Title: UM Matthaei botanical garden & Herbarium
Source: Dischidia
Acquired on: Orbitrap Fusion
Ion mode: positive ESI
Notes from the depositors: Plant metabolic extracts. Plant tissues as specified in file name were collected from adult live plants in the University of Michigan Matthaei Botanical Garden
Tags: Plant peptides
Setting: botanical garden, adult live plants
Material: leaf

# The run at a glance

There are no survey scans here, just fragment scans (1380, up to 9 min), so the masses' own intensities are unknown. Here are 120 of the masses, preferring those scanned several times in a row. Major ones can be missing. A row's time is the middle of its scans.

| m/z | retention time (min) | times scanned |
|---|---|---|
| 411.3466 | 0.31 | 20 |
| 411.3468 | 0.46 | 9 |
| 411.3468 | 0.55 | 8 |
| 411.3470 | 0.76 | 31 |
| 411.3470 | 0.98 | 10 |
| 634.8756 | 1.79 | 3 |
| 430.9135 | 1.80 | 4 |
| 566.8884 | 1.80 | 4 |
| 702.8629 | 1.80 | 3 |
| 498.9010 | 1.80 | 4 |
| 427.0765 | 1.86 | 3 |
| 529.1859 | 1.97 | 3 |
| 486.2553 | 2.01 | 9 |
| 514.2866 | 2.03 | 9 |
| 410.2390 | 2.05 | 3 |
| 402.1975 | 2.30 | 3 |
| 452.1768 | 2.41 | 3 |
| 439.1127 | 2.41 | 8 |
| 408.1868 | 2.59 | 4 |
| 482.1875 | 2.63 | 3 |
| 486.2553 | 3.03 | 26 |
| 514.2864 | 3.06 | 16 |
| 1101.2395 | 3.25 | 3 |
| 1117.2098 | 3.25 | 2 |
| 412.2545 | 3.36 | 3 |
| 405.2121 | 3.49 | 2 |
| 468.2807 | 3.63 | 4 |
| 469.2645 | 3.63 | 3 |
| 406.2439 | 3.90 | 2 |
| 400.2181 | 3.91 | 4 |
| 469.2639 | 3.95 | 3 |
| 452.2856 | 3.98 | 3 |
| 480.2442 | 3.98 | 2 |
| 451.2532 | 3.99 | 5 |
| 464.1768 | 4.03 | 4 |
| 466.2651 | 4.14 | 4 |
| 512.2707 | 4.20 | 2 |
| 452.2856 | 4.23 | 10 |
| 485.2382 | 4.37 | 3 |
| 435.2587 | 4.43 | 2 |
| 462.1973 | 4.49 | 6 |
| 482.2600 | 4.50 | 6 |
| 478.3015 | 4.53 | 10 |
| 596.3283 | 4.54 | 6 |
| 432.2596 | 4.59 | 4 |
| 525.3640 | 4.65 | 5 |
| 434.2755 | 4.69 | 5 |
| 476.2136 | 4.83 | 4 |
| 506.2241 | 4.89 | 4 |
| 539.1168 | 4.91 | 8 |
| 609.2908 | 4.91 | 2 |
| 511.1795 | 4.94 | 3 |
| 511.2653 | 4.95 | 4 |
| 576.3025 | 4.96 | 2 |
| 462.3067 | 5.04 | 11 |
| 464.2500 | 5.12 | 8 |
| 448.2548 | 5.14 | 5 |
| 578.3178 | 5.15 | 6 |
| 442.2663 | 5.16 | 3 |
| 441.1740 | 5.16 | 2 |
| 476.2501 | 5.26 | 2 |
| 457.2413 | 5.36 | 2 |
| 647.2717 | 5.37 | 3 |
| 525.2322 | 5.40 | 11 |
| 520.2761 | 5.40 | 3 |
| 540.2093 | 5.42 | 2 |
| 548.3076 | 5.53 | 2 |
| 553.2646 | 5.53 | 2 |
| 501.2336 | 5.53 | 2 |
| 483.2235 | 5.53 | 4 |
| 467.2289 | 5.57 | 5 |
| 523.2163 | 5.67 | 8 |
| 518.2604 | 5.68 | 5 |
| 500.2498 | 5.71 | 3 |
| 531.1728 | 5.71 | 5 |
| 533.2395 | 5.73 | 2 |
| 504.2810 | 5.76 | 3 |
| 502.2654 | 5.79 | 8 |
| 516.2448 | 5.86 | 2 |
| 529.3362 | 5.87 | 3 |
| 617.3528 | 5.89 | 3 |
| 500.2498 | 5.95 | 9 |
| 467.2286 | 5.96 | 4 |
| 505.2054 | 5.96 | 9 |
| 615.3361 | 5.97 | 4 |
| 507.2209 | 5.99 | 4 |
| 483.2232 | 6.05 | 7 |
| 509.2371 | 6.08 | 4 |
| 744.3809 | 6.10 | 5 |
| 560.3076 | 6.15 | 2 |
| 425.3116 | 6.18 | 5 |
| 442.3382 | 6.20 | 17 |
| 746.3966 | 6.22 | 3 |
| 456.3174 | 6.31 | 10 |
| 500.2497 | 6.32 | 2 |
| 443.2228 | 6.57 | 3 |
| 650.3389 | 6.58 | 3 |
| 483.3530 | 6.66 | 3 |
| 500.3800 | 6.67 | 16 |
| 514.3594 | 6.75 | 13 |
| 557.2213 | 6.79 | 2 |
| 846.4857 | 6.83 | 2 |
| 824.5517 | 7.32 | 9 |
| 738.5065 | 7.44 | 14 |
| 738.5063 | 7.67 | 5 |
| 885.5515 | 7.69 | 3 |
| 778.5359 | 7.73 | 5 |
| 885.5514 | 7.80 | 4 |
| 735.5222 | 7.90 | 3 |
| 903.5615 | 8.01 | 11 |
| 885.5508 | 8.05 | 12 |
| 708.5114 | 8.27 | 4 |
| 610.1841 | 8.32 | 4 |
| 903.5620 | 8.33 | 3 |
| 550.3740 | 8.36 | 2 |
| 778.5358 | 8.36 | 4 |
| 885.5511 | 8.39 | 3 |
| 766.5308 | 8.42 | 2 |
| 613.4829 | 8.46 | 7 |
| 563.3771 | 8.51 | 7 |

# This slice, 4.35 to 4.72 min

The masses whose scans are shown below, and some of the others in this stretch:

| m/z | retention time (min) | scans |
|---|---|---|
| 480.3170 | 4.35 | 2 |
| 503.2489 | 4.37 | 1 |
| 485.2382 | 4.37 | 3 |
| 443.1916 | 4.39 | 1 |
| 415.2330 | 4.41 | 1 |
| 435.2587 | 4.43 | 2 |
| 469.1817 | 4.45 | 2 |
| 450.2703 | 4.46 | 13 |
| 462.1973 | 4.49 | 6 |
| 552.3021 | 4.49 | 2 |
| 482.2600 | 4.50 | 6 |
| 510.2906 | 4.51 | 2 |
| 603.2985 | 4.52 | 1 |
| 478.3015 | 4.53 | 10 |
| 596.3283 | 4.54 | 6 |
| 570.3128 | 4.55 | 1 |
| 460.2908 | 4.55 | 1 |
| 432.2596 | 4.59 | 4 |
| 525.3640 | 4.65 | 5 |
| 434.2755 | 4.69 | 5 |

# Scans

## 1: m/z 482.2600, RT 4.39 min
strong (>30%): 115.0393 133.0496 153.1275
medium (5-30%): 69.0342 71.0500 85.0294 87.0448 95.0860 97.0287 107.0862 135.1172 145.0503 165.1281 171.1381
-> Likely formula C21H36O11 ([M+NH4]+, ion C21H40NO11+).
Annotated peaks: 171.1381 = C10H19O2+; 165.1281 = C11H17O+; 153.1275 = C10H17O+; 145.0503 = C6H9O4+; 135.1172 = C10H15+; 133.0496 = C5H9O4+; 115.0393 = C5H7O3+; 107.0862 = C8H11+; 97.0287 = C5H5O2+; 95.0860 = C7H11+; 87.0448 = C4H7O2+; 85.0294 = C4H5O2+; 71.0500 = C4H7O+; 69.0342 = C4H5O+
Possible structures for C21H36O11 [M+NH4]+ (probability): C=CC1(C)CCC(C(C)(C)OC2OC(COC3OCC(O)(CO)C3O)C(O)C(O)C2O)O1 (0.13); CC1(C)C2CCC(O)(COC3OC(COC4OCC(O)(CO)C4O)C(O)C(O)C3O)C1C2 (0.04); CC1(C)OC2(C)CCC1CC2OC1OC(COC2OCC(O)(CO)C2O)C(O)C(O)C1O (0.04); Linalool oxide D 3-[apiosyl-(1->6)-glucoside], C=CC1(C)CCC(OC2OC(COC3OCC(O)(CO)C3O)C(O)C(O)C2O)C(C)(C)O1 (0.04); not listed (0.75)

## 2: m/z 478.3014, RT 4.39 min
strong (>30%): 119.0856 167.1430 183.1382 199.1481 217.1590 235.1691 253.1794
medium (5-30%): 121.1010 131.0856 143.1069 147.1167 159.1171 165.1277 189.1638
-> Likely formula C23H40O9 ([M+NH4]+, ion C23H44NO9+).
Annotated peaks: 253.1794 = C15H25O3+; 235.1691 = C15H23O2+; 217.1590 = C15H21O+; 199.1481 = C15H19+; 189.1638 = C14H21+; 183.1382 = C11H19O2+; 167.1430 = C11H19O+; 165.1277 = C11H17O+; 159.1171 = C12H15+; 147.1167 = C11H15+; 143.1069 = C8H15O2+; 131.0856 = C10H11+; 121.1010 = C9H13+; 119.0856 = C9H11+

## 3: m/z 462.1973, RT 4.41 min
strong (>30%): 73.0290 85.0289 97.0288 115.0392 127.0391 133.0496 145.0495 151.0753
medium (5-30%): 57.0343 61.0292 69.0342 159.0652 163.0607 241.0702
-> Tentatively C=CCc1ccc(O)c(OC2OC(COC3OCC(O)C(O)C3O)C(O)C(O)C2O)c1 or a related isomer (C20H28O11, [M+NH4]+).
Annotated peaks: 241.0702 = C11H13O6+; 163.0607 = C6H11O5+; 159.0652 = C7H11O4+; 151.0753 = C9H11O2+; 145.0495 = C6H9O4+; 133.0496 = C5H9O4+; 127.0391 = C6H7O3+; 115.0392 = C5H7O3+; 97.0288 = C5H5O2+; 85.0289 = C4H5O2+; 73.0290 = C3H5O2+; 69.0342 = C4H5O+; 61.0292 = C2H5O2+; 57.0343 = C3H5O+
Possible structures for C20H28O11 [M+NH4]+ (probability): Forsythenside L, C=CCc1ccc(OC2OC(COC3OCC(O)C(O)C3O)C(O)C(O)C2O)c(O)c1 (0.11); C=CCc1ccc(O)c(OC2OC(COC3OCC(O)C(O)C3O)C(O)C(O)C2O)c1 (0.11); not listed (0.78)

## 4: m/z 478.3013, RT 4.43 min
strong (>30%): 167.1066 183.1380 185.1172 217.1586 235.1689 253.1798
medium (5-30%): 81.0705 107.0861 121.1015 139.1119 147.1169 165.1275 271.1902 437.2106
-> Likely formula C23H40O9 ([M+NH4]+, ion C23H44NO9+).
Annotated peaks: 271.1902 = C15H27O4+; 253.1798 = C15H25O3+; 235.1689 = C15H23O2+; 217.1586 = C15H21O+; 185.1172 = C10H17O3+; 183.1380 = C11H19O2+; 167.1066 = C10H15O2+; 165.1275 = C11H17O+; 147.1169 = C11H15+; 139.1119 = C9H15O+; 121.1015 = C9H13+; 107.0861 = C8H11+; 81.0705 = C6H9+

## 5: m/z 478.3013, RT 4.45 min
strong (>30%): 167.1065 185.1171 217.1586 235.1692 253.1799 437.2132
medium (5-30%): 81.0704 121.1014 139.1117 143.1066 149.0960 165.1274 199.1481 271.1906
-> Likely formula C23H40O9 ([M+NH4]+, ion C23H44NO9+).
Annotated peaks: 271.1906 = C15H27O4+; 253.1799 = C15H25O3+; 235.1692 = C15H23O2+; 217.1586 = C15H21O+; 199.1481 = C15H19+; 185.1171 = C10H17O3+; 167.1065 = C10H15O2+; 165.1274 = C11H17O+; 149.0960 = C10H13O+; 143.1066 = C8H15O2+; 139.1117 = C9H15O+; 121.1014 = C9H13+; 81.0704 = C6H9+

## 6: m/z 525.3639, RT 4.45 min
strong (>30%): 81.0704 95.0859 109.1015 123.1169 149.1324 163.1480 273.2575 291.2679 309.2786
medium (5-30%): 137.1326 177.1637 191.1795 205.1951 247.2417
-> Tentative formulas, best first: C27H49N4O6+ 0.18. Small ions: 163.1480 C12H19+, 149.1324 C11H17+, 137.1326 C10H17+, 123.1169 C9H15+, 109.1015 C8H13+, 95.0859 C7H11+, 81.0704 C6H9+.

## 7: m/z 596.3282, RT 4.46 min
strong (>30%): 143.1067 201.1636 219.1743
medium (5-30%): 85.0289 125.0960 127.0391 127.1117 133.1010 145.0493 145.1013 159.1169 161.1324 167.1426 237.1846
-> Likely formula C27H46O13 ([M+NH4]+, ion C27H50NO13+).
Annotated peaks: 237.1846 = C15H25O2+; 219.1743 = C15H23O+; 201.1636 = C15H21+; 167.1426 = C11H19O+; 161.1324 = C12H17+; 159.1169 = C12H15+; 145.1013 = C11H13+; 145.0493 = C6H9O4+; 143.1067 = C8H15O2+; 133.1010 = C10H13+; 127.1117 = C8H15O+; 127.0391 = C6H7O3+; 125.0960 = C8H13O+; 85.0289 = C4H5O2+

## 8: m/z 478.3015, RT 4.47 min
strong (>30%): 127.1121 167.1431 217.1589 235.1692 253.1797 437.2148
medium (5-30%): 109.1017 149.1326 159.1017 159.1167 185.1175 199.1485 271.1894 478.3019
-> Likely formula C23H40O9 ([M+NH4]+, ion C23H44NO9+).
Annotated peaks: 478.3019 = C23H44NO9+ precursor; 271.1894 = C15H27O4+; 253.1797 = C15H25O3+; 235.1692 = C15H23O2+; 217.1589 = C15H21O+; 199.1485 = C15H19+; 185.1175 = C10H17O3+; 167.1431 = C11H19O+; 159.1167 = C12H15+; 159.1017 = C8H15O3+; 149.1326 = C11H17+; 127.1121 = C8H15O+; 109.1017 = C8H13+

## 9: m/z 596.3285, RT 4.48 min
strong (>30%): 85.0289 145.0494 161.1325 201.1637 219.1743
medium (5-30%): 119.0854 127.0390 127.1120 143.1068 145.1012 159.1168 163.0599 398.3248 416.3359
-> Likely formula C27H46O13 ([M+NH4]+, ion C27H50NO13+).
Annotated peaks: 416.3359 = C23H46NO5+ (C4H4O8 lost); 398.3248 = C23H44NO4+ (C4H6O9 lost); 219.1743 = C15H23O+; 201.1637 = C15H21+; 163.0599 = C6H11O5+; 161.1325 = C12H17+; 159.1168 = C12H15+; 145.1012 = C11H13+; 145.0494 = C6H9O4+; 143.1068 = C8H15O2+; 127.1120 = C8H15O+; 127.0390 = C6H7O3+; 119.0854 = C9H11+; 85.0289 = C4H5O2+

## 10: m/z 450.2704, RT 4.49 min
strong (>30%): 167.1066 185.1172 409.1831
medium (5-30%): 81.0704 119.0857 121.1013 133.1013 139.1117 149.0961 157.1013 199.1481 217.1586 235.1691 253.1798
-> Likely formula C21H36O9 ([M+NH4]+, ion C21H40NO9+).
Annotated peaks: 253.1798 = C15H25O3+ (C6H15NO6 lost); 235.1691 = C15H23O2+; 217.1586 = C15H21O+; 199.1481 = C15H19+; 185.1172 = C10H17O3+; 167.1066 = C10H15O2+; 157.1013 = C12H13+; 149.0961 = C10H13O+; 139.1117 = C9H15O+; 133.1013 = C10H13+; 121.1013 = C9H13+; 119.0857 = C9H11+; 81.0704 = C6H9+

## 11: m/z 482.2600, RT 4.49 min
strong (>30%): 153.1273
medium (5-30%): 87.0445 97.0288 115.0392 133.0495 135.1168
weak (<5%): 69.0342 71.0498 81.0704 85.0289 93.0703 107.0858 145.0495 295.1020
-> Level 3: related to the [M+NH4]+ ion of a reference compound, CC(O)C=CC1C(C)CC(OC2OC(COC3OCC(O)(CO)C3O)C(O)C(O)C2O)CC1(C)C, with -C3H6 (-42.0470 Da). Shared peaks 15, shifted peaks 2. So [M+NH4]+ of C21H36O11. The link is tentative.
Annotated peaks: 295.1020 = C11H19O9+ (C10H21NO2 lost); 153.1273 = C10H17O+; 145.0495 = C6H9O4+; 135.1168 = C10H15+; 133.0495 = C5H9O4+; 115.0392 = C5H7O3+; 107.0858 = C8H11+; 97.0288 = C5H5O2+; 93.0703 = C7H9+; 87.0445 = C4H7O2+; 85.0289 = C4H5O2+; 81.0704 = C6H9+; 69.0342 = C4H5O+

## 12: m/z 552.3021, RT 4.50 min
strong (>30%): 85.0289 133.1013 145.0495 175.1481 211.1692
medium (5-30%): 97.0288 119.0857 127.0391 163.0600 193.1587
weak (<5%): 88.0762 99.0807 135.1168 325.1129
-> Likely formula C25H42O12 ([M+NH4]+, ion C25H46NO12+).
Annotated peaks: 211.1692 = C13H23O2+; 193.1587 = C13H21O+; 175.1481 = C13H19+; 163.0600 = C6H11O5+; 145.0495 = C6H9O4+; 135.1168 = C10H15+; 133.1013 = C10H13+; 127.0391 = C6H7O3+; 119.0857 = C9H11+; 97.0288 = C5H5O2+; 85.0289 = C4H5O2+
Possible structures for C25H42O12 [M+NH4]+ (probability): 3-hydroxy-beta-ionol 3-[glucosyl-(1->6)-glucoside], CC1=C(C=CC(C)O)C(C)(C)CC(OC2OC(COC3OC(CO)C(O)C(O)C3O)C(O)C(O)C2O)C1 (0.11); not listed (0.89)

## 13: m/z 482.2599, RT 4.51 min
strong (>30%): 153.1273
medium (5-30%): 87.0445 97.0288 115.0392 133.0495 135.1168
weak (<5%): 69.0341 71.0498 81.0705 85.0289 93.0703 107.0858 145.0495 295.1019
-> Likely formula C21H36O11 ([M+NH4]+, ion C21H40NO11+).
Annotated peaks: 153.1273 = C10H17O+; 135.1168 = C10H15+; 133.0495 = C5H9O4+; 115.0392 = C5H7O3+; 97.0288 = C5H5O2+; 87.0445 = C4H7O2+
Possible structures for C21H36O11 [M+NH4]+ (probability): C=CC1(C)CCC(C(C)(C)OC2OC(COC3OCC(O)(CO)C3O)C(O)C(O)C2O)O1 (0.13); CC1(C)C2CCC(O)(COC3OC(COC4OCC(O)(CO)C4O)C(O)C(O)C3O)C1C2 (0.04); CC1(C)OC2(C)CCC1CC2OC1OC(COC2OCC(O)(CO)C2O)C(O)C(O)C1O (0.04); Linalool oxide D 3-[apiosyl-(1->6)-glucoside], C=CC1(C)CCC(OC2OC(COC3OCC(O)(CO)C3O)C(O)C(O)C2O)C(C)(C)O1 (0.04); not listed (0.75)

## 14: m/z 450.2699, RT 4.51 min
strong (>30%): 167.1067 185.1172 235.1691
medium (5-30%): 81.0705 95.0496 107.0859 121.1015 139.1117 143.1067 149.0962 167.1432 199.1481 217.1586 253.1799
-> Likely formula C21H36O9 ([M+NH4]+, ion C21H40NO9+).
Annotated peaks: 253.1799 = C15H25O3+ (C6H15NO6 lost); 235.1691 = C15H23O2+; 217.1586 = C15H21O+; 199.1481 = C15H19+; 185.1172 = C10H17O3+; 167.1432 = C11H19O+; 167.1067 = C10H15O2+; 149.0962 = C10H13O+; 143.1067 = C8H15O2+; 139.1117 = C9H15O+; 121.1015 = C9H13+; 107.0859 = C8H11+; 95.0496 = C6H7O+; 81.0705 = C6H9+

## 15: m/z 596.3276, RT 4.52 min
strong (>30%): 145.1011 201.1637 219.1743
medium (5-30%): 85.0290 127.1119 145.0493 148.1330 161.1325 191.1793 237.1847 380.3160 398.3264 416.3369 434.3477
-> Composition C27H50NO13+; not identified further.
Annotated peaks: 434.3477 = C23H48NO6+ (C4H2O7 lost); 416.3369 = C23H46NO5+ (C4H4O8 lost); 398.3264 = C23H44NO4+ (C4H6O9 lost); 380.3160 = C23H42NO3+; 237.1847 = C15H25O2+; 219.1743 = C15H23O+; 201.1637 = C15H21+; 191.1793 = C14H23+; 161.1325 = C12H17+; 145.1011 = C11H13+; 145.0493 = C6H9O4+; 127.1119 = C8H15O+; 85.0290 = C4H5O2+

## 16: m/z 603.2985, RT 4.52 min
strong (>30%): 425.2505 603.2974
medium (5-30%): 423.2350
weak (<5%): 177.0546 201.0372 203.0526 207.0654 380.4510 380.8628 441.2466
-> Likely formula C27H48O13 ([M+Na]+, ion C27H48NaO13+).
Annotated peaks: 603.2974 = C27H48NaO13+ precursor; 425.2505 = C21H38NaO7+ (C6H10O6 lost); 423.2350 = C21H36NaO7+ (C6H12O6 lost); 203.0526 = C6H12NaO6+
Possible structures for C27H48O13 [M+Na]+ (probability): C=CC(C)(CCC=C(C)CCC(OC1OC(CO)C(O)C(O)C1O)C(C)(C)O)OC1OC(CO)C(O)C(O)C1O (in silico) (0.13); C=CC(C)(CCC=C(C)CCC(O)C(C)(C)OC1OC(CO)C(O)C(O)C1O)OC1OC(CO)C(O)C(O)C1O (in silico) (0.05); not listed (0.82)

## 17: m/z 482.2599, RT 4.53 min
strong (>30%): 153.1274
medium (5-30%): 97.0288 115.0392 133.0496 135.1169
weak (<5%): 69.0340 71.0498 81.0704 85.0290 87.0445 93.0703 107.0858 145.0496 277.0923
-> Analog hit: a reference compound | CC(O)C=CC1C(C)CC(OC2OC(COC3OCC(O)(CO)C3O)C(O)C(O)C2O)CC1(C)C | [M+NH4]+ | delta -42.0470 | -C3H6. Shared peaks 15, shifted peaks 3. So [M+NH4]+ of C21H36O11. Treat the relationship as a lead only.
Annotated peaks: 277.0923 = C11H17O8+; 153.1274 = C10H17O+; 145.0496 = C6H9O4+; 135.1169 = C10H15+; 133.0496 = C5H9O4+; 115.0392 = C5H7O3+; 107.0858 = C8H11+; 97.0288 = C5H5O2+; 93.0703 = C7H9+; 87.0445 = C4H7O2+; 85.0290 = C4H5O2+; 81.0704 = C6H9+; 69.0340 = C4H5O+

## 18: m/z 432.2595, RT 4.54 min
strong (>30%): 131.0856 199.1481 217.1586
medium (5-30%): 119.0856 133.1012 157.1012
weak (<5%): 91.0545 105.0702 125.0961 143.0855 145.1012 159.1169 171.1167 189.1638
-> Likely formula C21H34O8 ([M+NH4]+, ion C21H38NO8+).
Annotated peaks: 217.1586 = C15H21O+; 199.1481 = C15H19+; 157.1012 = C12H13+; 145.1012 = C11H13+; 133.1012 = C10H13+; 131.0856 = C10H11+; 119.0856 = C9H11+

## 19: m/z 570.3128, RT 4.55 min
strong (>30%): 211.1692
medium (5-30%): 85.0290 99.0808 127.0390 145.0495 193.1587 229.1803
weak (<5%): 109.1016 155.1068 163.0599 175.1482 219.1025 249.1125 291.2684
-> Level 3: related to the [M+NH4]+ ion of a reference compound, CC1CCC2(O1)C(C)(C)CC(OC1OC(COC3OCC(O)(CO)C3O)C(O)C(O)C1O)CC2(C)O, with +CH2O (+30.0106 Da). 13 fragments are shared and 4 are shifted. That gives C25H44O13 ([M+NH4]+). The link is tentative.
Annotated peaks: 249.1125 = C14H17O4+; 229.1803 = C13H25O3+; 219.1025 = C13H15O3+; 211.1692 = C13H23O2+; 193.1587 = C13H21O+; 175.1482 = C13H19+; 163.0599 = C6H11O5+; 155.1068 = C9H15O2+; 145.0495 = C6H9O4+; 127.0390 = C6H7O3+; 109.1016 = C8H13+; 99.0808 = C6H11O+; 85.0290 = C4H5O2+

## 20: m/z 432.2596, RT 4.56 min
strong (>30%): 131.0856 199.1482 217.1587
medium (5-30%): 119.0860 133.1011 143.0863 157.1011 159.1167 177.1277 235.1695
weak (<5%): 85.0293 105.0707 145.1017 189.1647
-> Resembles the [M+NH4]+ spectrum of a known compound (CC(=O)CCC1=C(C)C(OC2OC(CO)C(O)C(O)C2O)C(O)CC1(C)C, m/z 406.2435); the precursor differs by +C2H2. 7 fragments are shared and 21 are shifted. Likely C21H34O8, observed as [M+NH4]+. The scaffold is a hypothesis.
Annotated peaks: 235.1695 = C15H23O2+ (C6H15NO6 lost); 217.1587 = C15H21O+; 199.1482 = C15H19+; 189.1647 = C14H21+; 177.1277 = C12H17O+; 159.1167 = C12H15+; 157.1011 = C12H13+; 145.1017 = C11H13+; 143.0863 = C11H11+; 133.1011 = C10H13+; 131.0856 = C10H11+; 119.0860 = C9H11+; 105.0707 = C8H9+; 85.0293 = C4H5O2+

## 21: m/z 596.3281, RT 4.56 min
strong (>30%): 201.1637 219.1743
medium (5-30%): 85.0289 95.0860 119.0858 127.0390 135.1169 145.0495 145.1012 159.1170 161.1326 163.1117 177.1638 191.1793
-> Likely formula C27H46O13 ([M+NH4]+, ion C27H50NO13+).
Annotated peaks: 219.1743 = C15H23O+; 201.1637 = C15H21+; 191.1793 = C14H23+; 177.1638 = C13H21+; 163.1117 = C11H15O+; 161.1326 = C12H17+; 159.1170 = C12H15+; 145.1012 = C11H13+; 145.0495 = C6H9O4+; 135.1169 = C10H15+; 127.0390 = C6H7O3+; 119.0858 = C9H11+; 95.0860 = C7H11+; 85.0289 = C4H5O2+

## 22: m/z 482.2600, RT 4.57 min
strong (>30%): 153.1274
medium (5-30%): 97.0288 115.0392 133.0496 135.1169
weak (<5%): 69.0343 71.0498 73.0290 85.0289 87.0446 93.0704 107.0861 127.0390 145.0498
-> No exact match. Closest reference: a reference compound, CC1CCC2(O1)C(C)(C)CC(OC1OC(COC3OCC(O)(CO)C3O)C(O)C(O)C1O)CC2(C)O ([M+NH4]+ 540.3015), shifted by -58.0419 (-C3H6O). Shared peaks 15, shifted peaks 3. Formula C21H36O11, [M+NH4]+. Treat the relationship as a lead only.
Annotated peaks: 153.1274 = C10H17O+; 145.0498 = C6H9O4+; 135.1169 = C10H15+; 133.0496 = C5H9O4+; 115.0392 = C5H7O3+; 107.0861 = C8H11+; 97.0288 = C5H5O2+; 93.0704 = C7H9+; 87.0446 = C4H7O2+; 85.0289 = C4H5O2+; 73.0290 = C3H5O2+; 71.0498 = C4H7O+; 69.0343 = C4H5O+

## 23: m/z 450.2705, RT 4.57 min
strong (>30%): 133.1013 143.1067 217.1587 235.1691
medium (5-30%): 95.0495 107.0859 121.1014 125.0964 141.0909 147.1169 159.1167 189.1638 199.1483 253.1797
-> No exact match. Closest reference: Atractyloside A, CC(C)(OC1OC(CO)C(O)C(O)C1O)C1CCC(O)(CO)C2CC(=O)C(C)(O)C2C1 ([M+NH4]+ 466.2647), shifted by -15.9949 (-O). 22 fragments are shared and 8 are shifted. Likely C21H36O9, observed as [M+NH4]+. The scaffold is a hypothesis.
Annotated peaks: 253.1797 = C15H25O3+ (C6H15NO6 lost); 235.1691 = C15H23O2+; 217.1587 = C15H21O+; 199.1483 = C15H19+; 189.1638 = C14H21+; 159.1167 = C12H15+; 147.1169 = C11H15+; 133.1013 = C10H13+; 121.1014 = C9H13+; 107.0859 = C8H11+

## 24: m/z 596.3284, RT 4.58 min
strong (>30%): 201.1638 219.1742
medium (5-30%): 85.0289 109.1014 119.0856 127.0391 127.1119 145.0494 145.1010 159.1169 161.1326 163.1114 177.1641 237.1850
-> Likely formula C27H46O13 ([M+NH4]+, ion C27H50NO13+).
Annotated peaks: 237.1850 = C15H25O2+; 219.1742 = C15H23O+; 201.1638 = C15H21+; 177.1641 = C13H21+; 163.1114 = C11H15O+; 161.1326 = C12H17+; 159.1169 = C12H15+; 145.1010 = C11H13+; 145.0494 = C6H9O4+; 127.1119 = C8H15O+; 127.0391 = C6H7O3+; 119.0856 = C9H11+; 109.1014 = C8H13+; 85.0289 = C4H5O2+

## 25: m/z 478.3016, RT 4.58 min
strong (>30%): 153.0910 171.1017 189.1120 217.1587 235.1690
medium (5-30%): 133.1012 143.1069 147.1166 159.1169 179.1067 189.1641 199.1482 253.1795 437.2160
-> Likely formula C23H40O9 ([M+NH4]+, ion C23H44NO9+).
Annotated peaks: 253.1795 = C15H25O3+; 235.1690 = C15H23O2+; 217.1587 = C15H21O+; 199.1482 = C15H19+; 189.1641 = C14H21+; 189.1120 = C9H17O4+; 179.1067 = C11H15O2+; 171.1017 = C9H15O3+; 159.1169 = C12H15+; 153.0910 = C9H13O2+; 147.1166 = C11H15+; 143.1069 = C8H15O2+; 133.1012 = C10H13+

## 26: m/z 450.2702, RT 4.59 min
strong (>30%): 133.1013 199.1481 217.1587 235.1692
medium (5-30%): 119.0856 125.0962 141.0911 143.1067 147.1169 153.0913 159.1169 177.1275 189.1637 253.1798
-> Likely formula C21H36O9 ([M+NH4]+, ion C21H40NO9+).
Annotated peaks: 253.1798 = C15H25O3+ (C6H15NO6 lost); 235.1692 = C15H23O2+; 217.1587 = C15H21O+; 199.1481 = C15H19+; 189.1637 = C14H21+; 177.1275 = C12H17O+; 159.1169 = C12H15+; 153.0913 = C9H13O2+; 147.1169 = C11H15+; 143.1067 = C8H15O2+; 141.0911 = C8H13O2+; 133.1013 = C10H13+; 125.0962 = C8H13O+; 119.0856 = C9H11+

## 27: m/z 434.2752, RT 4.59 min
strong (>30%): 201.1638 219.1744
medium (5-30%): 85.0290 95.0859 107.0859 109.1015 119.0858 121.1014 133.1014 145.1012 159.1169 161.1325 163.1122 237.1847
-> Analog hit: Atractyloside A | CC(C)(OC1OC(CO)C(O)C(O)C1O)C1CCC(O)(CO)C2CC(=O)C(C)(O)C2C1 | [M+NH4]+ | delta -31.9898 | -O2. 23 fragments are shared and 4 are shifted. That gives C21H36O8 ([M+NH4]+). The link is tentative.
Annotated peaks: 237.1847 = C15H25O2+ (C6H15NO6 lost); 219.1744 = C15H23O+; 201.1638 = C15H21+; 161.1325 = C12H17+; 159.1169 = C12H15+; 145.1012 = C11H13+; 133.1014 = C10H13+; 121.1014 = C9H13+; 119.0858 = C9H11+; 109.1015 = C8H13+; 107.0859 = C8H11+; 95.0859 = C7H11+; 85.0290 = C4H5O2+

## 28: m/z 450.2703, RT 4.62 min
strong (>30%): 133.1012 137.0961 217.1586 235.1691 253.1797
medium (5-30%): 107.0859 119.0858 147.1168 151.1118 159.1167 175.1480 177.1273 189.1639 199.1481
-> Likely formula C21H36O9 ([M+NH4]+, ion C21H40NO9+).
Annotated peaks: 253.1797 = C15H25O3+ (C6H15NO6 lost); 235.1691 = C15H23O2+; 217.1586 = C15H21O+; 199.1481 = C15H19+; 189.1639 = C14H21+; 177.1273 = C12H17O+; 175.1480 = C13H19+; 159.1167 = C12H15+; 151.1118 = C10H15O+; 147.1168 = C11H15+; 137.0961 = C9H13O+; 133.1012 = C10H13+; 119.0858 = C9H11+; 107.0859 = C8H11+

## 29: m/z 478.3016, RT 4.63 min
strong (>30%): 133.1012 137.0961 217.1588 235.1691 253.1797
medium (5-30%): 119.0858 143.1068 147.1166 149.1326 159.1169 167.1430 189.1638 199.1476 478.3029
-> Likely formula C23H40O9 ([M+NH4]+, ion C23H44NO9+).
Annotated peaks: 478.3029 = C23H44NO9+ precursor; 253.1797 = C15H25O3+; 235.1691 = C15H23O2+; 217.1588 = C15H21O+; 199.1476 = C15H19+; 189.1638 = C14H21+; 167.1430 = C11H19O+; 159.1169 = C12H15+; 149.1326 = C11H17+; 147.1166 = C11H15+; 143.1068 = C8H15O2+; 137.0961 = C9H13O+; 133.1012 = C10H13+; 119.0858 = C9H11+

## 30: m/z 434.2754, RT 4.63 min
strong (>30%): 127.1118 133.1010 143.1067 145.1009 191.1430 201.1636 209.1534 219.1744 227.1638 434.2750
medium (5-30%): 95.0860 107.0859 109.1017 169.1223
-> Likely formula C21H36O8 ([M+NH4]+, ion C21H40NO8+).
Annotated peaks: 434.2750 = C21H40NO8+ precursor; 227.1638 = C13H23O3+; 219.1744 = C15H23O+; 209.1534 = C13H21O2+; 201.1636 = C15H21+; 191.1430 = C13H19O+; 169.1223 = C10H17O2+; 145.1009 = C11H13+; 143.1067 = C8H15O2+; 133.1010 = C10H13+; 127.1118 = C8H15O+; 109.1017 = C8H13+; 107.0859 = C8H11+; 95.0860 = C7H11+

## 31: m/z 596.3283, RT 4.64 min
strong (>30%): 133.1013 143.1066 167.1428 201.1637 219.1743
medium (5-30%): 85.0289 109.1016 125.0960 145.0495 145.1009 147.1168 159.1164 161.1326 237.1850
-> Likely formula C27H46O13 ([M+NH4]+, ion C27H50NO13+).
Annotated peaks: 237.1850 = C15H25O2+; 219.1743 = C15H23O+; 201.1637 = C15H21+; 167.1428 = C11H19O+; 161.1326 = C12H17+; 159.1164 = C12H15+; 147.1168 = C11H15+; 145.1009 = C11H13+; 145.0495 = C6H9O4+; 143.1066 = C8H15O2+; 133.1013 = C10H13+; 125.0960 = C8H13O+; 109.1016 = C8H13+; 85.0289 = C4H5O2+

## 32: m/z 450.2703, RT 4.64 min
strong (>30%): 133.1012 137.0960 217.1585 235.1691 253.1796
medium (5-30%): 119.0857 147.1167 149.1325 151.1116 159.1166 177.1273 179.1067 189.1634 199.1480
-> Likely formula C21H36O9 ([M+NH4]+, ion C21H40NO9+).
Annotated peaks: 253.1796 = C15H25O3+ (C6H15NO6 lost); 235.1691 = C15H23O2+; 217.1585 = C15H21O+; 199.1480 = C15H19+; 189.1634 = C14H21+; 179.1067 = C11H15O2+; 177.1273 = C12H17O+; 159.1166 = C12H15+; 151.1116 = C10H15O+; 149.1325 = C11H17+; 147.1167 = C11H15+; 137.0960 = C9H13O+; 133.1012 = C10H13+; 119.0857 = C9H11+

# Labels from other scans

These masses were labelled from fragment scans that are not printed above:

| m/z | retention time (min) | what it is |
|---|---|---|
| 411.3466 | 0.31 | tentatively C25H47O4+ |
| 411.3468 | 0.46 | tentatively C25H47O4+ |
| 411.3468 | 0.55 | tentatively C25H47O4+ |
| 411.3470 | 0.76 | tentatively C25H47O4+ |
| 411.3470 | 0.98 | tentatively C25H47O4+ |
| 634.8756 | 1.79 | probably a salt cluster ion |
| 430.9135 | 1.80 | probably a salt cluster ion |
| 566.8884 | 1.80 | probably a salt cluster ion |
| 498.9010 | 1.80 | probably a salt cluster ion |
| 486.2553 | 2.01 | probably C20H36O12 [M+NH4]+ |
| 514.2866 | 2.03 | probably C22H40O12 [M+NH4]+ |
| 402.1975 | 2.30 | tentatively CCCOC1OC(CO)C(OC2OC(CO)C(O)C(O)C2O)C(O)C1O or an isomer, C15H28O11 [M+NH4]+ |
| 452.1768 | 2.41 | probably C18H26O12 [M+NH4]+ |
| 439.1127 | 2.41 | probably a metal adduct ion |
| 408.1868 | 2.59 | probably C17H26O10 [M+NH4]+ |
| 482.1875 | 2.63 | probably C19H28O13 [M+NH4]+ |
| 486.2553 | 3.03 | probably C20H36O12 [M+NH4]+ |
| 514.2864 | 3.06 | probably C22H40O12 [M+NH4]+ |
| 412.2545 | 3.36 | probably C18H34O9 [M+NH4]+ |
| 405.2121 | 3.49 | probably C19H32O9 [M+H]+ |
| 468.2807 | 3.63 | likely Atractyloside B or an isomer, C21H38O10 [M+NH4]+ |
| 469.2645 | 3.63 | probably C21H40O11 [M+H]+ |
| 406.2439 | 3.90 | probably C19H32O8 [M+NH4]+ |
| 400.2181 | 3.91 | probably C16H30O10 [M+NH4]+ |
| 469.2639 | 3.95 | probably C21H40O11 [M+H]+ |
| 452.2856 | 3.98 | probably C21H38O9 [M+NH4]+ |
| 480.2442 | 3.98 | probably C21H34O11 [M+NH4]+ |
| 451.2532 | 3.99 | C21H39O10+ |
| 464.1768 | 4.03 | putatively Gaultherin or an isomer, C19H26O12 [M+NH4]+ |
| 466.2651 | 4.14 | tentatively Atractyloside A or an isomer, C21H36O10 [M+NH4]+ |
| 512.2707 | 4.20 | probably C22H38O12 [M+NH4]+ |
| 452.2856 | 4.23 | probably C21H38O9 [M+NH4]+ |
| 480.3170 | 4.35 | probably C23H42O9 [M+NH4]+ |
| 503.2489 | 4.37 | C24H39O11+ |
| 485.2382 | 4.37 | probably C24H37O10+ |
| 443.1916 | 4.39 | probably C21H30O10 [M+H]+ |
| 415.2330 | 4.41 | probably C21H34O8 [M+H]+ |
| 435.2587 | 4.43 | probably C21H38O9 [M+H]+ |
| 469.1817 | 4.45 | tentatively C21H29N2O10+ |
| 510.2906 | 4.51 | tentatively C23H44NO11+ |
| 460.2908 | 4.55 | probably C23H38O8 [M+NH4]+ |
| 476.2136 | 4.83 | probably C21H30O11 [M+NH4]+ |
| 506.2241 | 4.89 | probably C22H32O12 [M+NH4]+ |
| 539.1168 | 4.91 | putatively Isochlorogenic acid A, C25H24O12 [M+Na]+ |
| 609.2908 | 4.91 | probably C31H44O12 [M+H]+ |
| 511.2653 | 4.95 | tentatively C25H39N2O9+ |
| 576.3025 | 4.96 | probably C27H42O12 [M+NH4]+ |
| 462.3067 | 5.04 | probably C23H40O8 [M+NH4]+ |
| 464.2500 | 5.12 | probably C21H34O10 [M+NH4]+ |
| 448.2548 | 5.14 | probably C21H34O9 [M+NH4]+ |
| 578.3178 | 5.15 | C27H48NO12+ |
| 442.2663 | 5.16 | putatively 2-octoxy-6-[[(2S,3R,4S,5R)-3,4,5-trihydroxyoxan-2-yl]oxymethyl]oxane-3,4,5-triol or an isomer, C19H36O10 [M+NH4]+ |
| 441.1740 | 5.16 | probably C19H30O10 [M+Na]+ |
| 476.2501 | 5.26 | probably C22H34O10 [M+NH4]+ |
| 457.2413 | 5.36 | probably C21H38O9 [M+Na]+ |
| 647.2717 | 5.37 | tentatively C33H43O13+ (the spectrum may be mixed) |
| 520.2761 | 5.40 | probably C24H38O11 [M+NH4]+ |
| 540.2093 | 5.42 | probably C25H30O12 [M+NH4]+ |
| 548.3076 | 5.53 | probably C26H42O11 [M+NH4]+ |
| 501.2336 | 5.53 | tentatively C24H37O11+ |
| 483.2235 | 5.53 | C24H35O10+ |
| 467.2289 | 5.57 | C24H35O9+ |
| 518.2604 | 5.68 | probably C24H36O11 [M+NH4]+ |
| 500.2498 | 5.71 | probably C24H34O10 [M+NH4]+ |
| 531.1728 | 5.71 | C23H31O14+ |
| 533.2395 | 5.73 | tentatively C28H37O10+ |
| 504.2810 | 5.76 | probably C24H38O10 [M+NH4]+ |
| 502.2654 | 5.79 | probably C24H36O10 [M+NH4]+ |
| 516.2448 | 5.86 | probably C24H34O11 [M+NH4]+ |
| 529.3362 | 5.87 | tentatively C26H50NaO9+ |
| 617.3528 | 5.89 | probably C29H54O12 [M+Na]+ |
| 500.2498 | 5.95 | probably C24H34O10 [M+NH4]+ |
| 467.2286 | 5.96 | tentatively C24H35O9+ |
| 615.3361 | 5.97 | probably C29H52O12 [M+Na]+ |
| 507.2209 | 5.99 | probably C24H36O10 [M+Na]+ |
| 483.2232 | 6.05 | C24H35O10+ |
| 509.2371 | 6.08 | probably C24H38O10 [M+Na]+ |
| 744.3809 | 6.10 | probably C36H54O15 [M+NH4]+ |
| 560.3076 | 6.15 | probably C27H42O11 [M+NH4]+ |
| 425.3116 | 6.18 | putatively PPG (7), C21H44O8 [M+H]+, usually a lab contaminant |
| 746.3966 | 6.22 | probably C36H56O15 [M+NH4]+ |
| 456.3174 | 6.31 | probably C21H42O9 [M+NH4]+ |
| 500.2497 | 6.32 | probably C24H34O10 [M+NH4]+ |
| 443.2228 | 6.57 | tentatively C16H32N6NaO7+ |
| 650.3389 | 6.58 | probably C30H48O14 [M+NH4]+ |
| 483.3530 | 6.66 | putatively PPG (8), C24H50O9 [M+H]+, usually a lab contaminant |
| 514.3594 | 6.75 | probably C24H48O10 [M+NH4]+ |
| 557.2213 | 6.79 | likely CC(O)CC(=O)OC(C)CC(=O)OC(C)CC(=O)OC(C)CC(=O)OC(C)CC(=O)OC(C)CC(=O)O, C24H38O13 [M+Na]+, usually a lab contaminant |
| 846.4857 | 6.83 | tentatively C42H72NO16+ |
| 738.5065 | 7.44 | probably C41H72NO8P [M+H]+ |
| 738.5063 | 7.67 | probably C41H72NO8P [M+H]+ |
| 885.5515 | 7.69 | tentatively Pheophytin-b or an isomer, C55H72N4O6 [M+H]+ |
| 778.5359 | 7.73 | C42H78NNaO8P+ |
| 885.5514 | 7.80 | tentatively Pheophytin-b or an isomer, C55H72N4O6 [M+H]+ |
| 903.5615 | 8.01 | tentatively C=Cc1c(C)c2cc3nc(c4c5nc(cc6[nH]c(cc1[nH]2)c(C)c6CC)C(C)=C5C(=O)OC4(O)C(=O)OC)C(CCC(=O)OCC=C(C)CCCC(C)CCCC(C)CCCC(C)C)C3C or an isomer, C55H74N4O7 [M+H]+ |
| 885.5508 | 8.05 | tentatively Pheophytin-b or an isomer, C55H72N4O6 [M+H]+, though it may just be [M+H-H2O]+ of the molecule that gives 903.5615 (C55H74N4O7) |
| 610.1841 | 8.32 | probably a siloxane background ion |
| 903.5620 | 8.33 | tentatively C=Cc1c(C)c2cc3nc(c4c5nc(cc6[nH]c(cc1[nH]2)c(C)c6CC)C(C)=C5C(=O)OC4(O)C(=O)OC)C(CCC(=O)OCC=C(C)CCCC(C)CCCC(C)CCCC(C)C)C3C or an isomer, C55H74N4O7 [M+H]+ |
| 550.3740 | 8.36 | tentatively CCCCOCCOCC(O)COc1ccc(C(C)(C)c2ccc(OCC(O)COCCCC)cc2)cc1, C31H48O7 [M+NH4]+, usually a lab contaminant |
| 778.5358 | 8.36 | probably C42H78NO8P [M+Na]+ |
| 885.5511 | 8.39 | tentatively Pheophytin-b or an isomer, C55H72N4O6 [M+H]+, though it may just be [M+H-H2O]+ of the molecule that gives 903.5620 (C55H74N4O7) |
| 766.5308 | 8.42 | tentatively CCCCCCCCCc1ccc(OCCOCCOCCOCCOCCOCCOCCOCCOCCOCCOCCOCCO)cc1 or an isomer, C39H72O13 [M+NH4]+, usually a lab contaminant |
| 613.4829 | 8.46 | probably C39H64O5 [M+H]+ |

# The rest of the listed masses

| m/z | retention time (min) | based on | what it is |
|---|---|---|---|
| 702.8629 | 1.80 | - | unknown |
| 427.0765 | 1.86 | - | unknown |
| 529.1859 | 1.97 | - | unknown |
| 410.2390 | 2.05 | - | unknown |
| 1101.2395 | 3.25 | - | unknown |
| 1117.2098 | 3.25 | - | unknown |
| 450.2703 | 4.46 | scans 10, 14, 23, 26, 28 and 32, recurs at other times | probably C21H36O9 [M+NH4]+ (perhaps background, or a peak's tail) |
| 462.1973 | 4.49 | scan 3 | tentatively C=CCc1ccc(O)c(OC2OC(COC3OCC(O)C(O)C3O)C(O)C(O)C2O)c1 or an isomer, C20H28O11 [M+NH4]+ |
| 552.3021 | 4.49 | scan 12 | probably C25H42O12 [M+NH4]+ |
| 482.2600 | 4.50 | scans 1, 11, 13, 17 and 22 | probably C21H36O11 [M+NH4]+ |
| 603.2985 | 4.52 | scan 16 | probably C27H48O13 [M+Na]+ |
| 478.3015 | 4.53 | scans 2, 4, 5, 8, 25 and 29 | probably C23H40O9 [M+NH4]+ |
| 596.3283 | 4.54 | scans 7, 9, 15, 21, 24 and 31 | probably C27H46O13 [M+NH4]+ |
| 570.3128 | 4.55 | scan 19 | probably C25H44O13 [M+NH4]+ |
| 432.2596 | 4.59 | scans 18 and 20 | probably C21H34O8 [M+NH4]+ |
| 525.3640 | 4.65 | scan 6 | unknown |
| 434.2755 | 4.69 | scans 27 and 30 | probably C21H36O8 [M+NH4]+ |
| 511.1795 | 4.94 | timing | probably [M+Na]+ of the molecule that gives 506.2241 (C22H32O12) |
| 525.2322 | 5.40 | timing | probably [M+Na]+ of the molecule that gives 520.2761 (C24H38O11) |
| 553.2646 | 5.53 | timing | probably [M+Na]+ of the molecule that gives 548.3076 (C26H42O11) |
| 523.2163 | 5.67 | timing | probably [M+Na]+ of the molecule that gives 518.2604 (C24H36O11) |
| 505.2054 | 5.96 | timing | probably [M+Na]+ of the molecule that gives 500.2498 (C24H34O10) |
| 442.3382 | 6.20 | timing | probably [M+NH4]+ of the molecule that gives 425.3116 (putatively PPG (7)), usually a lab contaminant |
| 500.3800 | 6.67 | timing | probably [M+NH4]+ of the molecule that gives 483.3530 (putatively PPG (8)), usually a lab contaminant |
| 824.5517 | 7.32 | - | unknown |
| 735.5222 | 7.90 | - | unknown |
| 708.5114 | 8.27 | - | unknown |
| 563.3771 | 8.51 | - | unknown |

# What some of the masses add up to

- At 4.89 min, 2 masses probably come from one molecule, C22H32O12: 506.2241 [M+NH4]+ and 511.1795 [M+Na]+.
- At 5.40 min, 2 masses probably come from one molecule, C24H38O11: 520.2761 [M+NH4]+ and 525.2322 [M+Na]+.
- At 5.53 min, 2 masses probably come from one molecule, C26H42O11: 548.3076 [M+NH4]+ and 553.2646 [M+Na]+.
- At 5.68 min, 2 masses probably come from one molecule, C24H36O11: 518.2604 [M+NH4]+ and 523.2163 [M+Na]+.
- At 5.95 min, 2 masses probably come from one molecule, C24H34O10: 500.2498 [M+NH4]+ and 505.2054 [M+Na]+.
- At 6.18 min, 2 masses probably come from one molecule, putatively PPG (7) (C21H44O8), usually a lab contaminant: 425.3116 [M+H]+ and 442.3382 [M+NH4]+.
- At 6.66 min, 2 masses probably come from one molecule, putatively PPG (8) (C24H50O9), usually a lab contaminant: 483.3530 [M+H]+ and 500.3800 [M+NH4]+.